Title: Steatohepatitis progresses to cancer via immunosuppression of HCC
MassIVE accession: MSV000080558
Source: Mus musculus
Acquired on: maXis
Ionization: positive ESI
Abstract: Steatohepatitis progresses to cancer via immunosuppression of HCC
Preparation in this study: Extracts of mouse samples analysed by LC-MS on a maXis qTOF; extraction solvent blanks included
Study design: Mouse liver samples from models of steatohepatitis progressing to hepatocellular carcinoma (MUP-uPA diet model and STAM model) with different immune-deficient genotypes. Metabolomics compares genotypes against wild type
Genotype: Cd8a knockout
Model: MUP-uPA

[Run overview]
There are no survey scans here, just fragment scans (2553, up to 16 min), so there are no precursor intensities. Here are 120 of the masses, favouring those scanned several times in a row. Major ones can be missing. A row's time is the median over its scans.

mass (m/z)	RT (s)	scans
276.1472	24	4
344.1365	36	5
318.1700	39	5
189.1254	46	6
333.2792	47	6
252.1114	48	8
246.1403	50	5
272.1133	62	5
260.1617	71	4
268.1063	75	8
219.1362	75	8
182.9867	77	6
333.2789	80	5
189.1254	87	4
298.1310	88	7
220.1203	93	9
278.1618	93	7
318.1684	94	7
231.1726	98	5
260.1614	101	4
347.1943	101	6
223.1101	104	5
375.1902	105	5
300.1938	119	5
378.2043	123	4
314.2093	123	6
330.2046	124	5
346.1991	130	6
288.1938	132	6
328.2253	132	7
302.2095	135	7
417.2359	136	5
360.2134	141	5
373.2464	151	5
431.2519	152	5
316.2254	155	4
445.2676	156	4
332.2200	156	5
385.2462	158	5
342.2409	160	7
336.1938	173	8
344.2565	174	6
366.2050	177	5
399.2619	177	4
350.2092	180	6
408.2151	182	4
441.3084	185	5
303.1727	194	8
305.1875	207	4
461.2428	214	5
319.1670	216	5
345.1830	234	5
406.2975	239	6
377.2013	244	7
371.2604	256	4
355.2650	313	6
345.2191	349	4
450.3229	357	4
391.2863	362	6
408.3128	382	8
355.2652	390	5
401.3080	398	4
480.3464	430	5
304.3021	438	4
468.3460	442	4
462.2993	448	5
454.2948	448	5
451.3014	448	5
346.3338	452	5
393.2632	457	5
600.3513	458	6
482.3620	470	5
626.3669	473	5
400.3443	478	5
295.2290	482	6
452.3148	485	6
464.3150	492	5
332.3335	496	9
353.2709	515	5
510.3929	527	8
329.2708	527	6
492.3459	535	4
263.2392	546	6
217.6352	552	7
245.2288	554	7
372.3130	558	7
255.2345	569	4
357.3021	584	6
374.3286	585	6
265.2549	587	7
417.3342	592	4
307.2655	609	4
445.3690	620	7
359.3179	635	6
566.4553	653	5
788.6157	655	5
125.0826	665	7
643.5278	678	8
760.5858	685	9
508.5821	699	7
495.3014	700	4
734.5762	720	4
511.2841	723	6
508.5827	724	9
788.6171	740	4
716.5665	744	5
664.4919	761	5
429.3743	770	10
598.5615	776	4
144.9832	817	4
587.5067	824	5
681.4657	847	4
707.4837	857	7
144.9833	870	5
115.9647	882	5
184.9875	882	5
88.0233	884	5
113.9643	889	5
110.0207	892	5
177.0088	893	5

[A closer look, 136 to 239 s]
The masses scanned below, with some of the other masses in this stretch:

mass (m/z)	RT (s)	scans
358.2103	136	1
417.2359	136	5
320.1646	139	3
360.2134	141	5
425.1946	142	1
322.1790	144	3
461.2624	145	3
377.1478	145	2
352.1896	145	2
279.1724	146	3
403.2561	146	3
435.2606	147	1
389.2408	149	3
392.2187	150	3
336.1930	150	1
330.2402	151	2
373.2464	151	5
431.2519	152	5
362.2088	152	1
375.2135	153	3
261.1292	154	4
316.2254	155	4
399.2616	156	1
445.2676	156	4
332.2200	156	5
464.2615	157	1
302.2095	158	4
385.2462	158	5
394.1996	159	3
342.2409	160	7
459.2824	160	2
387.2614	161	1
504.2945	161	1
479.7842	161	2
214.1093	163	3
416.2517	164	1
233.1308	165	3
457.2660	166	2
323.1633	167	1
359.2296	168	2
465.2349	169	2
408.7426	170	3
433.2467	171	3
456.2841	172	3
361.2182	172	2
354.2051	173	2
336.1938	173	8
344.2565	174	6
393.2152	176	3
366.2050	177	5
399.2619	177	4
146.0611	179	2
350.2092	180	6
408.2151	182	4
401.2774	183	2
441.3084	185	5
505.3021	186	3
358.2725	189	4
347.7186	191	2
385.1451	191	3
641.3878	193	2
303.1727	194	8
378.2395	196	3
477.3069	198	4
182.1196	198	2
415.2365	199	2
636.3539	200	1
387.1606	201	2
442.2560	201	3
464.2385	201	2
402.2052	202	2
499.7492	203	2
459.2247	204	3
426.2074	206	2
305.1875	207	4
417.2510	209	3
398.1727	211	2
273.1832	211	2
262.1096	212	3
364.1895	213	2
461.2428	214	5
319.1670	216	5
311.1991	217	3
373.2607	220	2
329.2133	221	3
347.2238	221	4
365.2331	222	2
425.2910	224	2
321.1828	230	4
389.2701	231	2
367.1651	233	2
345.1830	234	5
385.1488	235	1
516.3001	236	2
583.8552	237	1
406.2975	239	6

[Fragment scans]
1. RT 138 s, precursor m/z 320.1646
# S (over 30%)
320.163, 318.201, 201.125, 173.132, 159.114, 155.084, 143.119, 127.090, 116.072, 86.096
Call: Tentative composition C16H22N3O4+. A better scan would help confirm this.
Possible structures for C16H21N3O4 [M+H]+ (probability): Gly-Phe-Pro, NCC(=O)NC(Cc1ccccc1)C(=O)N1CCCC1C(=O)O, p=0.05; Gly-Pro-Phe, NCC(=O)N1CCCC1C(=O)NC(Cc1ccccc1)C(=O)O, p=0.05; none of these, p=0.90
Peak formulas, by exact mass: m/z 320.163 C16H22N3O4+ precursor; m/z 201.125 C9H17N2O3+; m/z 173.132 C13H17+; m/z 159.114 C7H15N2O2+; m/z 155.084 C7H11N2O2+; m/z 143.119 C7H15N2O+; m/z 116.072 C5H10NO2+; m/z 86.096 C5H12N+

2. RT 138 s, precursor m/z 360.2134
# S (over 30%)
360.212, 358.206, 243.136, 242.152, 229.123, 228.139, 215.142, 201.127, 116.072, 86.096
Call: Ion C16H30N3O6+, likely [M+H]+ of C16H29N3O6; structure open.
Peak formulas, by exact mass: m/z 360.212 C16H30N3O6+ precursor; m/z 243.136 C11H19N2O4+; m/z 242.152 C11H20N3O3+; m/z 229.123 C15H17O2+; m/z 228.139 C15H18NO+; m/z 201.127 C14H17O+; m/z 116.072 C5H10NO2+; m/z 86.096 C5H12N+

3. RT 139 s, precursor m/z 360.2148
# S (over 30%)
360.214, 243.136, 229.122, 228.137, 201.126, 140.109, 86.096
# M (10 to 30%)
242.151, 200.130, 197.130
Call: Ion C16H30N3O6+, likely [M+H]+ of C16H29N3O6; structure open.
Peak formulas, by exact mass: m/z 360.214 C16H30N3O6+ precursor; m/z 243.136 C11H19N2O4+; m/z 242.151 C11H20N3O3+; m/z 201.126 C9H17N2O3+; m/z 200.130 C10H18NO3+; m/z 197.130 C10H17N2O2+; m/z 140.109 C8H14NO+; m/z 86.096 C5H12N+

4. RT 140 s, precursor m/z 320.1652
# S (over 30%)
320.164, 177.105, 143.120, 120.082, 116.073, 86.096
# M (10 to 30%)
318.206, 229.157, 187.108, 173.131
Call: Tentative composition C16H22N3O4+. A better scan would help confirm this.
Possible structures for C16H21N3O4 [M+H]+ (probability): Gly-Phe-Pro, NCC(=O)NC(Cc1ccccc1)C(=O)N1CCCC1C(=O)O, p=0.05; Gly-Pro-Phe, NCC(=O)N1CCCC1C(=O)NC(Cc1ccccc1)C(=O)O, p=0.05; none of these, p=0.90
Peak formulas, by exact mass: m/z 320.164 C16H22N3O4+ precursor; m/z 187.108 C8H15N2O3+; m/z 177.105 C10H13N2O+; m/z 173.131 C8H17N2O2+; m/z 143.120 C7H15N2O+; m/z 120.082 C8H10N+; m/z 116.073 C5H10NO2+; m/z 86.096 C5H12N+

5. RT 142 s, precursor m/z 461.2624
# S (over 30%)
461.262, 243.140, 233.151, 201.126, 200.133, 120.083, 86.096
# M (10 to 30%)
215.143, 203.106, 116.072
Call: Ion C20H37N4O8+, likely [M+H]+ of C20H36N4O8; structure open. A better scan would help confirm this.
Peak formulas, by exact mass: m/z 461.262 C20H37N4O8+ precursor; m/z 243.140 C16H19O2+; m/z 233.151 C10H21N2O4+; m/z 215.143 C15H19O+; m/z 201.126 C9H17N2O3+; m/z 120.083 C8H10N+; m/z 116.072 C5H10NO2+; m/z 86.096 C5H12N+

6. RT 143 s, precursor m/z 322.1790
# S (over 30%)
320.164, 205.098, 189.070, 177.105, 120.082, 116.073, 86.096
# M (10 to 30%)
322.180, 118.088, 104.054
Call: [M+H]+ of C16H23N3O4; a weak lead is Gly-Phe-Val, CC(C)C(NC(=O)C(Cc1ccccc1)NC(=O)CN)C(=O)O or something close to it.
Peak formulas, by exact mass: m/z 322.180 C16H24N3O4+ precursor; m/z 205.098 C11H13N2O2+; m/z 189.070 C15H9+; m/z 177.105 C10H13N2O+; m/z 120.082 C8H10N+; m/z 118.088 C5H12NO2+; m/z 116.073 C5H10NO2+; m/z 86.096 C5H12N+

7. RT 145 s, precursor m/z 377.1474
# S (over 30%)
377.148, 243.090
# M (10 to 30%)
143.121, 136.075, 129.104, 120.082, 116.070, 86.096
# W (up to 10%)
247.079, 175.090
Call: [M+H]+ of C17H20N4O6; best candidate, uncertain: Riboflavin, Cc1cc2nc3c(=O)[nH]c(=O)nc-3n(CC(O)C(O)C(O)CO)c2cc1C. Class: Pteridines and derivatives.
Possible structures for C17H20N4O6 [M+H]+ (probability): Riboflavin, Cc1cc2nc3c(=O)[nH]c(=O)nc-3n(CC(O)C(O)C(O)CO)c2cc1C, p=0.56; Cc1ccc2c(nc3c(=O)[nH]c(=O)nc-3n2CC(O)C(O)C(O)CO)c1C, p=0.08; none of these, p=0.36
Peak formulas, by exact mass: m/z 377.148 C17H21N4O6+ precursor; m/z 136.075 C8H10NO+; m/z 129.104 C6H13N2O+; m/z 120.082 C8H10N+; m/z 86.096 C5H12N+

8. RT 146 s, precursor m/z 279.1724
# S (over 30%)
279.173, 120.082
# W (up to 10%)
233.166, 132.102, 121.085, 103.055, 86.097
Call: [M+H]+ of C15H22N2O3; a weak lead is H-Phe-Leu-OH, CC(C)CC(NC(=O)C(N)Cc1ccccc1)C(=O)O or something close to it. Class: Carboxylic acids and derivatives.
Peak formulas, by exact mass: m/z 279.173 C15H23N2O3+ precursor; m/z 233.166 C14H21N2O+; m/z 132.102 C6H14NO2+; m/z 120.082 C8H10N+; m/z 86.097 C5H12N+

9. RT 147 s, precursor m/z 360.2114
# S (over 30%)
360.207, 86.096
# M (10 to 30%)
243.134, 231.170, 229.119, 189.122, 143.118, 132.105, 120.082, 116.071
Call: Losses from the precursor: C5H7NO3 to 231.170. Small ions: 116.071 C5H10NO2+, 86.096 C5H12N+. Possible markers: 86.096 (leucine or isoleucine immonium).

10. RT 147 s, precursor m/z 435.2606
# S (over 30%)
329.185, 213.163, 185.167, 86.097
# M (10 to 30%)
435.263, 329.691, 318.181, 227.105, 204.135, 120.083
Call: Tentative composition C22H35N4O5+. A better scan would help confirm this.
Peak formulas, by exact mass: m/z 435.263 C22H35N4O5+ precursor; m/z 318.181 C17H24N3O3+; m/z 227.105 C10H15N2O4+; m/z 213.163 C16H21+; m/z 204.135 C8H18N3O3+; m/z 185.167 C10H21N2O+; m/z 120.083 C8H10N+; m/z 86.097 C5H12N+

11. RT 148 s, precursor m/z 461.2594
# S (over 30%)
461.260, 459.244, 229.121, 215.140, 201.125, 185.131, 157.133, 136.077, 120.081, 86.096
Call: Small ions: 86.096 C5H12N+. Possible markers: 86.096 (leucine or isoleucine immonium).

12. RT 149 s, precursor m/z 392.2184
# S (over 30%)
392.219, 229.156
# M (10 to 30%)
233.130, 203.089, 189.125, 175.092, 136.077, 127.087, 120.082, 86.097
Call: Ion C20H30N3O5+, likely [M+H]+ of C20H29N3O5; structure open. A better scan would help confirm this.
Possible structures for C20H29N3O5 [M+H]+ (probability): Tyr-Pro-Ile, CCC(C)C(NC(=O)C1CCCN1C(=O)C(N)Cc1ccc(O)cc1)C(=O)O, p=0.06; Tyr-Pro-Leu, CC(C)CC(NC(=O)C1CCCN1C(=O)C(N)Cc1ccc(O)cc1)C(=O)O, p=0.05; none of these, p=0.89
Peak formulas, by exact mass: m/z 392.219 C20H30N3O5+ precursor; m/z 233.130 C13H17N2O2+; m/z 229.156 C11H21N2O3+; m/z 203.089 C16H11+; m/z 189.125 C8H17N2O3+; m/z 136.077 C8H10NO+; m/z 127.087 C6H11N2O+; m/z 120.082 C8H10N+; m/z 86.097 C5H12N+

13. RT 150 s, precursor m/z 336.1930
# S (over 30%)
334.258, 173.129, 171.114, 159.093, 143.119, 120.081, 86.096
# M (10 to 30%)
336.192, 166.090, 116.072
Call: Tentative composition C17H26N3O4+.
Possible structures for C17H25N3O4 [M+H]+ (probability): Gly-Leu-Phe, CC(C)CC(NC(=O)CN)C(=O)NC(Cc1ccccc1)C(=O)O, p=0.22; Leu-Gly-Phe, CC(C)CC(N)C(=O)NCC(=O)NC(Cc1ccccc1)C(=O)O, p=0.09; Ile-Gly-Phe, CCC(C)C(N)C(=O)NCC(=O)NC(Cc1ccccc1)C(=O)O, p=0.06; Gly-Ile-Phe, CCC(C)C(NC(=O)CN)C(=O)NC(Cc1ccccc1)C(=O)O, p=0.03; none of these, p=0.60
Peak formulas, by exact mass: m/z 336.192 C17H26N3O4+ precursor; m/z 173.129 C8H17N2O2+; m/z 171.114 C8H15N2O2+; m/z 159.093 C10H11N2+; m/z 143.119 C7H15N2O+; m/z 120.081 C8H10N+; m/z 116.072 C5H10NO2+; m/z 86.096 C5H12N+

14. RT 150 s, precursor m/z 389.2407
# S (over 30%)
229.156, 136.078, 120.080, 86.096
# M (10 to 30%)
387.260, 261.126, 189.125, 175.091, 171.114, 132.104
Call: Tentative composition C17H33N4O6+.
Peak formulas, by exact mass: m/z 261.126 C14H17N2O3+; m/z 229.156 C11H21N2O3+; m/z 189.125 C8H17N2O3+; m/z 171.114 C8H15N2O2+; m/z 136.078 C8H10NO+; m/z 132.104 C6H14NO2+; m/z 120.080 C8H10N+; m/z 86.096 C5H12N+

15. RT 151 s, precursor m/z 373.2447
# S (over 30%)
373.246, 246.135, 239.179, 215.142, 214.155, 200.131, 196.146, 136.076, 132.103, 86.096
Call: Tentative composition C17H33N4O5+. A better scan would help confirm this.
Possible structures for C17H32N4O5 [M+H]+ (probability): Leu-Gln-Leu, CC(C)CC(N)C(=O)NC(CCC(N)=O)C(=O)NC(CC(C)C)C(=O)O, p=0.05; Ile-Gln-Ile, CCC(C)C(N)C(=O)NC(CCC(N)=O)C(=O)NC(C(=O)O)C(C)CC, p=0.05; Gln-Ile-Leu, CCC(C)C(NC(=O)C(N)CCC(N)=O)C(=O)NC(CC(C)C)C(=O)O, p=0.04; Leu-Gln-Ile, CCC(C)C(NC(=O)C(CCC(N)=O)NC(=O)C(N)CC(C)C)C(=O)O, p=0.04; Ile-Gln-Leu, CCC(C)C(N)C(=O)NC(CCC(N)=O)C(=O)NC(CC(C)C)C(=O)O, p=0.04; none of these, p=0.78
Peak formulas, by exact mass: m/z 373.246 C17H33N4O5+ precursor; m/z 246.135 C11H20NO5+; m/z 239.179 C13H23N2O2+; m/z 215.142 C10H19N2O3+; m/z 214.155 C10H20N3O2+; m/z 200.131 C10H18NO3+; m/z 196.146 C10H18N3O+; m/z 136.076 C8H10NO+; m/z 132.103 C6H14NO2+; m/z 86.096 C5H12N+

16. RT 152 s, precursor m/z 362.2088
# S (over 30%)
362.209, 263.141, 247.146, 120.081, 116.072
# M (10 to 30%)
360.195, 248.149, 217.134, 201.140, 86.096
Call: [M+H]+ of C19H27N3O4; a weak lead is Val-Phe-Pro, CC(C)C(N)C(=O)NC(Cc1ccccc1)C(=O)N1CCCC1C(=O)O or something close to it. Class: Carboxylic acids and derivatives.
Peak formulas, by exact mass: m/z 362.209 C19H28N3O4+ precursor; m/z 263.141 C14H19N2O3+; m/z 247.146 C14H19N2O2+; m/z 217.134 C13H17N2O+; m/z 201.140 C13H17N2+; m/z 120.081 C8H10N+; m/z 116.072 C5H10NO2+; m/z 86.096 C5H12N+

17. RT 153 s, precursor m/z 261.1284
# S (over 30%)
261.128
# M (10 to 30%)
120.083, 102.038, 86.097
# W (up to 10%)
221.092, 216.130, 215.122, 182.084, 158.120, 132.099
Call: Ion C11H21N2O3S+, likely [M+H]+ of C11H20N2O3S; structure open. A better scan would help confirm this.
Peak formulas, by exact mass: m/z 261.128 C11H21N2O3S+ precursor; m/z 215.122 C10H19N2OS+; m/z 102.038 C4H8NS+; m/z 86.097 C5H12N+

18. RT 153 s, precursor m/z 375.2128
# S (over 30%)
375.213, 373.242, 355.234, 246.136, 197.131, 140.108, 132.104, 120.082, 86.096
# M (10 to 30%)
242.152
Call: Tentative composition C17H31N2O7+. A better scan would help confirm this.
Peak formulas, by exact mass: m/z 375.213 C17H31N2O7+ precursor; m/z 246.136 C11H20NO5+; m/z 140.108 C8H14NO+; m/z 132.104 C6H14NO2+; m/z 120.082 C8H10N+; m/z 86.096 C5H12N+

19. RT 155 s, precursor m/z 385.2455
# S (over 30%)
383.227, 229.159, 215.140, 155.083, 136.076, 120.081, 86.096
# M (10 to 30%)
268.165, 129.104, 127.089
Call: Ion C18H33N4O5+, likely [M+H]+ of C18H32N4O5; structure open.
Peak formulas, by exact mass: m/z 268.165 C13H22N3O3+; m/z 229.159 C16H21O+; m/z 215.140 C10H19N2O3+; m/z 155.083 C7H11N2O2+; m/z 136.076 C8H10NO+; m/z 129.104 C6H13N2O+; m/z 120.081 C8H10N+; m/z 86.096 C5H12N+

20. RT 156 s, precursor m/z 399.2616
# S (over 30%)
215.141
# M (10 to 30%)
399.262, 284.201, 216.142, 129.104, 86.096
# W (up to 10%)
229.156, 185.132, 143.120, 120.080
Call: Ion C19H35N4O5+, likely [M+H]+ of C19H34N4O5; structure open. Class: Polypeptides.
Possible structures for C19H34N4O5 [M+H]+ (probability): CCC(C)C(N)C(=O)NC(C)C(=O)NC(C(=O)N1CCCC1C(=O)O)C(C)C, p=0.09; CCC(C)C(NC(=O)C(C)N)C(=O)N1CCCC1C(=O)NC(C(=O)O)C(C)C (in silico), p=0.04; none of these, p=0.87
Peak formulas, by exact mass: m/z 399.262 C19H35N4O5+ precursor; m/z 229.156 C11H21N2O3+; m/z 215.141 C10H19N2O3+; m/z 185.132 C14H17+; m/z 143.120 C7H15N2O+; m/z 129.104 C6H13N2O+; m/z 120.080 C8H10N+; m/z 86.096 C5H12N+

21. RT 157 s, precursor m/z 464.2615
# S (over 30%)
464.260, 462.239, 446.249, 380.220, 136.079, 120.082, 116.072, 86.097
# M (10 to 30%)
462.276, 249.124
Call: Losses from the precursor: H2O to 446.249. Small ions: 116.072 C5H10NO2+, 86.097 C5H12N+. Possible markers: 86.097 (leucine or isoleucine immonium).

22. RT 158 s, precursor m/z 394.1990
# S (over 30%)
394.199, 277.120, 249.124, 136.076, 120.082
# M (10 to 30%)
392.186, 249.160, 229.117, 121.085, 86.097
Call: Ion C19H28N3O6+, likely [M+H]+ of C19H27N3O6; structure open.
Peak formulas, by exact mass: m/z 394.199 C19H28N3O6+ precursor; m/z 277.120 C14H17N2O4+; m/z 249.160 C14H21N2O2+; m/z 249.124 C13H17N2O3+; m/z 136.076 C8H10NO+; m/z 120.082 C8H10N+; m/z 86.097 C5H12N+

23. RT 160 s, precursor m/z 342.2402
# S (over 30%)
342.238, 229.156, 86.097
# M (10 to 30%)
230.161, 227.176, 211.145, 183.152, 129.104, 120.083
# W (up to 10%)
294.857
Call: Likely diprotin A, CCC(C)C(N)C(=O)N1CCCC1C(=O)NC(C(=O)O)C(C)CC or a close isomer (C17H31N3O4, [M+H]+). Class: Carboxylic acids and derivatives.
Possible structures for C17H31N3O4 [M+H]+ (probability): diprotin A, CCC(C)C(N)C(=O)N1CCCC1C(=O)NC(C(=O)O)C(C)CC, p=0.31; Leu-Pro-Ile, CCC(C)C(NC(=O)C1CCCN1C(=O)C(N)CC(C)C)C(=O)O, p=0.06; Ile-Pro-Leu, CCC(C)C(N)C(=O)N1CCCC1C(=O)NC(CC(C)C)C(=O)O, p=0.04; Leu-Pro-Leu, CC(C)CC(N)C(=O)N1CCCC1C(=O)NC(CC(C)C)C(=O)O, p=0.03; none of these, p=0.56
Peak formulas, by exact mass: m/z 342.238 C17H32N3O4+ precursor; m/z 229.156 C11H21N2O3+; m/z 227.176 C12H23N2O2+; m/z 211.145 C11H19N2O2+; m/z 183.152 C10H19N2O+; m/z 129.104 C6H13N2O+; m/z 120.083 C8H10N+; m/z 86.097 C5H12N+

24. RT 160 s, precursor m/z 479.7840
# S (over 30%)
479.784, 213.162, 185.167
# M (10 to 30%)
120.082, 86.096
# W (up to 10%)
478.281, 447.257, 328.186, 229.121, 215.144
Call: Small ions: 86.096 C5H12N+. Possible markers: 86.096 (leucine or isoleucine immonium).

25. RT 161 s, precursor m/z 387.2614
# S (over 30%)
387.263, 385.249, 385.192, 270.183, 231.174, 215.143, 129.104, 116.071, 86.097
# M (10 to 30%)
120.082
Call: Ion C18H35N4O5+, likely [M+H]+ of C18H34N4O5; structure open.
Peak formulas, by exact mass: m/z 387.263 C18H35N4O5+ precursor; m/z 270.183 C13H24N3O3+; m/z 231.174 C16H23O+; m/z 129.104 C6H13N2O+; m/z 120.082 C8H10N+; m/z 116.071 C5H10NO2+; m/z 86.097 C5H12N+

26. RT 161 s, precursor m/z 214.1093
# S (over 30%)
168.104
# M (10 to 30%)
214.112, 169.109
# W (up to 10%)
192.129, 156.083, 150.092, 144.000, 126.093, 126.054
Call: Ion C10H16NO4+, likely [M+H]+ of C10H15NO4; structure open. Class: Carboxylic acids and derivatives.
Possible structures for C10H15NO4 [M+H]+ (probability): kainic acid, C=C(C)C1CNC(C(=O)O)C1CC(=O)O, p=0.10; CC1(C)OC(=O)CC2C(C(=O)O)NCC21, p=0.03; none of these, p=0.87
Peak formulas, by exact mass: m/z 168.104 C9H14NO2+; m/z 150.092 C9H12NO+

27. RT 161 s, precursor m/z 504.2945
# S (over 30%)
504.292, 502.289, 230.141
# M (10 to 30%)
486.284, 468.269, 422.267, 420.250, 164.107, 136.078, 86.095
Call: Losses from the precursor: H2O to 486.284. Small ions: 86.095 C5H12N+. Possible markers: 86.095 (leucine or isoleucine immonium).

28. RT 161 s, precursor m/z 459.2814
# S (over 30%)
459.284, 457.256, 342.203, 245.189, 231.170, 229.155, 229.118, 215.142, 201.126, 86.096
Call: Tentative composition C21H39N4O7+. A better scan would help confirm this.
Peak formulas, by exact mass: m/z 459.284 C21H39N4O7+ precursor; m/z 342.203 C16H28N3O5+; m/z 231.170 C11H23N2O3+; m/z 229.155 C11H21N2O3+; m/z 201.126 C9H17N2O3+; m/z 86.096 C5H12N+

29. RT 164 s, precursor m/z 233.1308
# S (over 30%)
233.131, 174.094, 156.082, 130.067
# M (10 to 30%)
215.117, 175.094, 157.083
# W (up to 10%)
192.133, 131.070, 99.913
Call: [M+H]+ of C13H16N2O2; best candidate, uncertain: N-acetyl-l-tryptophanol, CC(=O)NC(CO)Cc1c[nH]c2ccccc12. Class: Indoles and derivatives.
Possible structures for C13H16N2O2 [M+H]+ (probability): N-acetyl-l-tryptophanol, CC(=O)NC(CO)Cc1c[nH]c2ccccc12, p=0.59; none of these, p=0.41
Peak formulas, by exact mass: m/z 233.131 C13H17N2O2+ precursor; m/z 215.117 C13H15N2O+; m/z 174.094 C11H12NO+; m/z 156.082 C11H10N+; m/z 130.067 C9H8N+

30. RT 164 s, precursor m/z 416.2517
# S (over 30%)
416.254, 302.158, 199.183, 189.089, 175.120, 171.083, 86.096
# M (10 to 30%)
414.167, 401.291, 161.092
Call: Small ions: 86.096 C5H12N+. Possible markers: 86.096 (leucine or isoleucine immonium).

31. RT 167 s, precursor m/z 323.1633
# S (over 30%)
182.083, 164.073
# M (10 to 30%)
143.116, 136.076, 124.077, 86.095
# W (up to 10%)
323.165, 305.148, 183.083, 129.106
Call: Tentative composition C16H23N2O5+.
Peak formulas, by exact mass: m/z 323.165 C16H23N2O5+ precursor; m/z 305.148 C16H21N2O4+; m/z 183.083 C13H11O+; m/z 182.083 C9H12NO3+; m/z 164.073 C9H10NO2+; m/z 136.076 C8H10NO+; m/z 124.077 C7H10NO+; m/z 86.095 C5H12N+

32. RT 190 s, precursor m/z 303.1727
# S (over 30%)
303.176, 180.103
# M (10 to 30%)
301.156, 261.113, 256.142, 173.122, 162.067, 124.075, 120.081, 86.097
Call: Tentative composition C17H23N2O3+.
Peak formulas, by exact mass: m/z 180.103 C10H14NO2+; m/z 124.075 C7H10NO+; m/z 120.081 C8H10N+; m/z 86.097 C5H12N+

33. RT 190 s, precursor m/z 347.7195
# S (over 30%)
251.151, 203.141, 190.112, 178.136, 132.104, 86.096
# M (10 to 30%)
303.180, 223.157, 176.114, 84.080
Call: Small ions: 132.104 C6H14NO2+, 86.096 C5H12N+, 84.080 C5H10N+. Possible markers: 86.096 (leucine or isoleucine immonium), 84.080 (lysine or pipecolate immonium).

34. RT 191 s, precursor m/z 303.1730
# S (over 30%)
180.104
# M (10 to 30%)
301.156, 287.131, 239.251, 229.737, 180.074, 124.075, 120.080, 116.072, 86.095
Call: Ion C17H23N2O3+, likely [M+H]+ of C17H22N2O3; structure open. A better scan would help confirm this.
Peak formulas, by exact mass: m/z 180.104 C10H14NO2+; m/z 124.075 C7H10NO+; m/z 120.080 C8H10N+; m/z 116.072 C5H10NO2+; m/z 86.095 C5H12N+

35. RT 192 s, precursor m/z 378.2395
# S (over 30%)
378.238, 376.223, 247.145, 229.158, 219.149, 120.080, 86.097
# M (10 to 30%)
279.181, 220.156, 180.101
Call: Ion C20H32N3O4+, likely [M+H]+ of C20H31N3O4; structure open. A better scan would help confirm this.
Possible structures for C20H31N3O4 [M+H]+ (probability): Phe-Val-Ile, CCC(C)C(NC(=O)C(NC(=O)C(N)Cc1ccccc1)C(C)C)C(=O)O, p=0.13; Phe-Val-Leu, CC(C)CC(NC(=O)C(NC(=O)C(N)Cc1ccccc1)C(C)C)C(=O)O, p=0.03; none of these, p=0.84
Peak formulas, by exact mass: m/z 378.238 C20H32N3O4+ precursor; m/z 247.145 C14H19N2O2+; m/z 220.156 C10H22NO4+; m/z 219.149 C13H19N2O+; m/z 180.101 C10H14NO2+; m/z 120.080 C8H10N+; m/z 86.097 C5H12N+

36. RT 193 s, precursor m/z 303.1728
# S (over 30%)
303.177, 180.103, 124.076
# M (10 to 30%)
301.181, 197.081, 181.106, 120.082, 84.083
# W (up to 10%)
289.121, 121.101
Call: Ion C17H23N2O3+, likely [M+H]+ of C17H22N2O3; structure open. A better scan would help confirm this.
Peak formulas, by exact mass: m/z 180.103 C10H14NO2+; m/z 124.076 C7H10NO+; m/z 121.101 C9H13+; m/z 120.082 C8H10N+

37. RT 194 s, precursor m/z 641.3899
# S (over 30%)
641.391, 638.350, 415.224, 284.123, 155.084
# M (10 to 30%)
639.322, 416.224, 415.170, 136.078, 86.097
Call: Small ions: 86.097 C5H12N+. Possible markers: 86.097 (leucine or isoleucine immonium).

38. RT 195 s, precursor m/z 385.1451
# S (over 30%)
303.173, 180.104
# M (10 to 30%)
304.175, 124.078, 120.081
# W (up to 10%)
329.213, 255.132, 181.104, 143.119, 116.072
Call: Tentative composition C17H25N2O6S+. A better scan would help confirm this.
Peak formulas, by exact mass: m/z 303.173 C17H23N2O3+; m/z 180.104 C10H14NO2+; m/z 124.078 C7H10NO+; m/z 120.081 C8H10N+; m/z 116.072 C5H10NO2+

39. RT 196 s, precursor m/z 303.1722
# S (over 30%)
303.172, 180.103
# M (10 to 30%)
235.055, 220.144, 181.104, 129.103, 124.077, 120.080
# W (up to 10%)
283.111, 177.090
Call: Ion C17H23N2O3+, likely [M+H]+ of C17H22N2O3; structure open. A better scan would help confirm this.
Peak formulas, by exact mass: m/z 303.172 C17H23N2O3+ precursor; m/z 180.103 C10H14NO2+; m/z 129.103 C6H13N2O+; m/z 124.077 C7H10NO+; m/z 120.080 C8H10N+

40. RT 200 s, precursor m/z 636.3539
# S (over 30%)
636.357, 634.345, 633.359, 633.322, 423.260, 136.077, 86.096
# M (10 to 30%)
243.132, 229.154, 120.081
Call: Small ions: 86.096 C5H12N+. Possible markers: 86.096 (leucine or isoleucine immonium).

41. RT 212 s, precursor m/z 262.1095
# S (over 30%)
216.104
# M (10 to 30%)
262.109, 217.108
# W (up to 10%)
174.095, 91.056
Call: Ion C14H16NO4+, likely [M+H]+ of C14H15NO4; structure open.
Peak formulas, by exact mass: m/z 262.109 C14H16NO4+ precursor; m/z 216.104 C13H14NO2+

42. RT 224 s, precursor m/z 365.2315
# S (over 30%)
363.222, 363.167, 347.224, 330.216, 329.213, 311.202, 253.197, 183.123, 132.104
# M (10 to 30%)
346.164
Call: Losses from the precursor: H2O to 347.224, 2 H2O to 329.213, 3 H2O to 311.202.

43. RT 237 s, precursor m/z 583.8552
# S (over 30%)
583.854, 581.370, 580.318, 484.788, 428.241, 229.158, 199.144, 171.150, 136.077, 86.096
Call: Small ions: 86.096 C5H12N+. Possible markers: 86.096 (leucine or isoleucine immonium).

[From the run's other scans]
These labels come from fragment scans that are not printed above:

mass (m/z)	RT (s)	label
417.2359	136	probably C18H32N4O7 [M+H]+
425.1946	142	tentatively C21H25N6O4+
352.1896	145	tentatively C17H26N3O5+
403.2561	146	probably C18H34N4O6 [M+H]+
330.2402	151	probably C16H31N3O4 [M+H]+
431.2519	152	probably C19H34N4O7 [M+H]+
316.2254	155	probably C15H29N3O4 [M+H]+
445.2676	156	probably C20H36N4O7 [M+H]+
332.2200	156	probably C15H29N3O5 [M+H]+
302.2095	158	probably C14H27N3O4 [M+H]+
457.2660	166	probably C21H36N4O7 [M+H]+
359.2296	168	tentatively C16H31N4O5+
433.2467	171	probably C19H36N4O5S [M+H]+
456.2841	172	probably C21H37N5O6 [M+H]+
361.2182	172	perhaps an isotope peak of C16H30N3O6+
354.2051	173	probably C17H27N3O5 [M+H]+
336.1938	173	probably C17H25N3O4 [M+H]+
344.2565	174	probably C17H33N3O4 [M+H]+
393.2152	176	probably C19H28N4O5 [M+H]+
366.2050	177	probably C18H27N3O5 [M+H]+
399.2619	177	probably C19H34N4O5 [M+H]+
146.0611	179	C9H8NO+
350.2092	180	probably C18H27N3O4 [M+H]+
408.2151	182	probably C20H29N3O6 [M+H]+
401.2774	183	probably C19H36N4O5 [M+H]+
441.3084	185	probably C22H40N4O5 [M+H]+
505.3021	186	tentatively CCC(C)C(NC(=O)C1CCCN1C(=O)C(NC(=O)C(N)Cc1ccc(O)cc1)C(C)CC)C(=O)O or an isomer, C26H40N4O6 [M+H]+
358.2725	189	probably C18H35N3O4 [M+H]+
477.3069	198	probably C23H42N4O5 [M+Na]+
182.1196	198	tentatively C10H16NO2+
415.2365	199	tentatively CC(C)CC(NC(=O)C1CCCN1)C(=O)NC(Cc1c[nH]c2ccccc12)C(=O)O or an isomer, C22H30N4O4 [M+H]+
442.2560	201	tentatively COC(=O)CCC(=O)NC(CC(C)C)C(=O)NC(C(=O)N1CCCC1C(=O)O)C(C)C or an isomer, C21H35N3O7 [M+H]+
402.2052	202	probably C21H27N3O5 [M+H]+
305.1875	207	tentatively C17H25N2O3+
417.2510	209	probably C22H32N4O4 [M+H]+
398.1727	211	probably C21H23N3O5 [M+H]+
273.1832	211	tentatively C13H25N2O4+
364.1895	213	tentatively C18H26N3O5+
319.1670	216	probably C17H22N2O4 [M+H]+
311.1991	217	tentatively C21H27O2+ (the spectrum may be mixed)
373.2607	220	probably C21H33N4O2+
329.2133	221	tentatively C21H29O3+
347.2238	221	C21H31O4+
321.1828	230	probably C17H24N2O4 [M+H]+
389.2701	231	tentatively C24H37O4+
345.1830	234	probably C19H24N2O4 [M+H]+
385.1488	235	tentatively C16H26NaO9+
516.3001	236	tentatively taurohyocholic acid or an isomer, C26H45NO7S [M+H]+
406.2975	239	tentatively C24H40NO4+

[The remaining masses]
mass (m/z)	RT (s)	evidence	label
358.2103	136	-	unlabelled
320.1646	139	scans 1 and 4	tentatively C16H22N3O4+
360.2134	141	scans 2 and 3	probably C16H29N3O6 [M+H]+
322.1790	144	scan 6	tentatively Gly-Phe-Val or an isomer, C16H23N3O4 [M+H]+
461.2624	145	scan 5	probably C20H36N4O8 [M+H]+
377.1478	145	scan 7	tentatively Riboflavin, C17H20N4O6 [M+H]+
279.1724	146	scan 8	tentatively H-Phe-Leu-OH or an isomer, C15H22N2O3 [M+H]+
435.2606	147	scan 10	tentatively C22H35N4O5+
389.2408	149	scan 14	tentatively C17H33N4O6+
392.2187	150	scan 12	probably C20H29N3O5 [M+H]+
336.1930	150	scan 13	tentatively C17H26N3O4+
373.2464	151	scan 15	tentatively C17H33N4O5+
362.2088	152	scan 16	tentatively Val-Phe-Pro or an isomer, C19H27N3O4 [M+H]+
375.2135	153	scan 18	tentatively C17H31N2O7+
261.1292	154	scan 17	probably C11H20N2O3S [M+H]+
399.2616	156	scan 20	probably C19H34N4O5 [M+H]+
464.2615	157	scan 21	unlabelled
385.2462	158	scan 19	probably C18H32N4O5 [M+H]+
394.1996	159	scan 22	probably C19H27N3O6 [M+H]+
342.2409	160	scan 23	likely diprotin A or an isomer, C17H31N3O4 [M+H]+
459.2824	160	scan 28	tentatively C21H39N4O7+
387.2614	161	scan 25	probably C18H34N4O5 [M+H]+
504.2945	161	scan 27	unlabelled
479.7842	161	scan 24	unlabelled
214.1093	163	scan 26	probably C10H15NO4 [M+H]+
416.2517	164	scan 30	unlabelled
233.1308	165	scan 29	tentatively N-acetyl-l-tryptophanol, C13H16N2O2 [M+H]+
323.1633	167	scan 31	tentatively C16H23N2O5+
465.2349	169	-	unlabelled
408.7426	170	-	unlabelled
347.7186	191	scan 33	unlabelled
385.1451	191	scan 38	tentatively C17H25N2O6S+
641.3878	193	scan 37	unlabelled
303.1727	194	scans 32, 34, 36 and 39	probably C17H22N2O3 [M+H]+
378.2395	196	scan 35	probably C20H31N3O4 [M+H]+
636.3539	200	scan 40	unlabelled
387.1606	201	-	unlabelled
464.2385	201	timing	probably [M+Na]+ of the molecule that gives 442.2560 (C21H35N3O7)
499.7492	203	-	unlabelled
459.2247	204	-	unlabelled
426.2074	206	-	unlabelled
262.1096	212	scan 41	probably C14H15NO4 [M+H]+
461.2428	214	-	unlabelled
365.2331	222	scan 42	unlabelled
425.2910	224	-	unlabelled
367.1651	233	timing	probably [M+Na]+ of the molecule that gives 345.1830 (C19H24N2O4)
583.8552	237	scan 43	unlabelled

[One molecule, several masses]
- At 201 s, 2 masses probably come from one molecule, tentatively COC(=O)CCC(=O)NC(CC(C)C)C(=O)NC(C(=O)N1CCCC1C(=O)O)C(C)C or an isomer (C21H35N3O7): 442.2560 [M+H]+ and 464.2385 [M+Na]+.
- At 234 s, 2 masses probably come from one molecule, C19H24N2O4: 345.1830 [M+H]+ and 367.1651 [M+Na]+.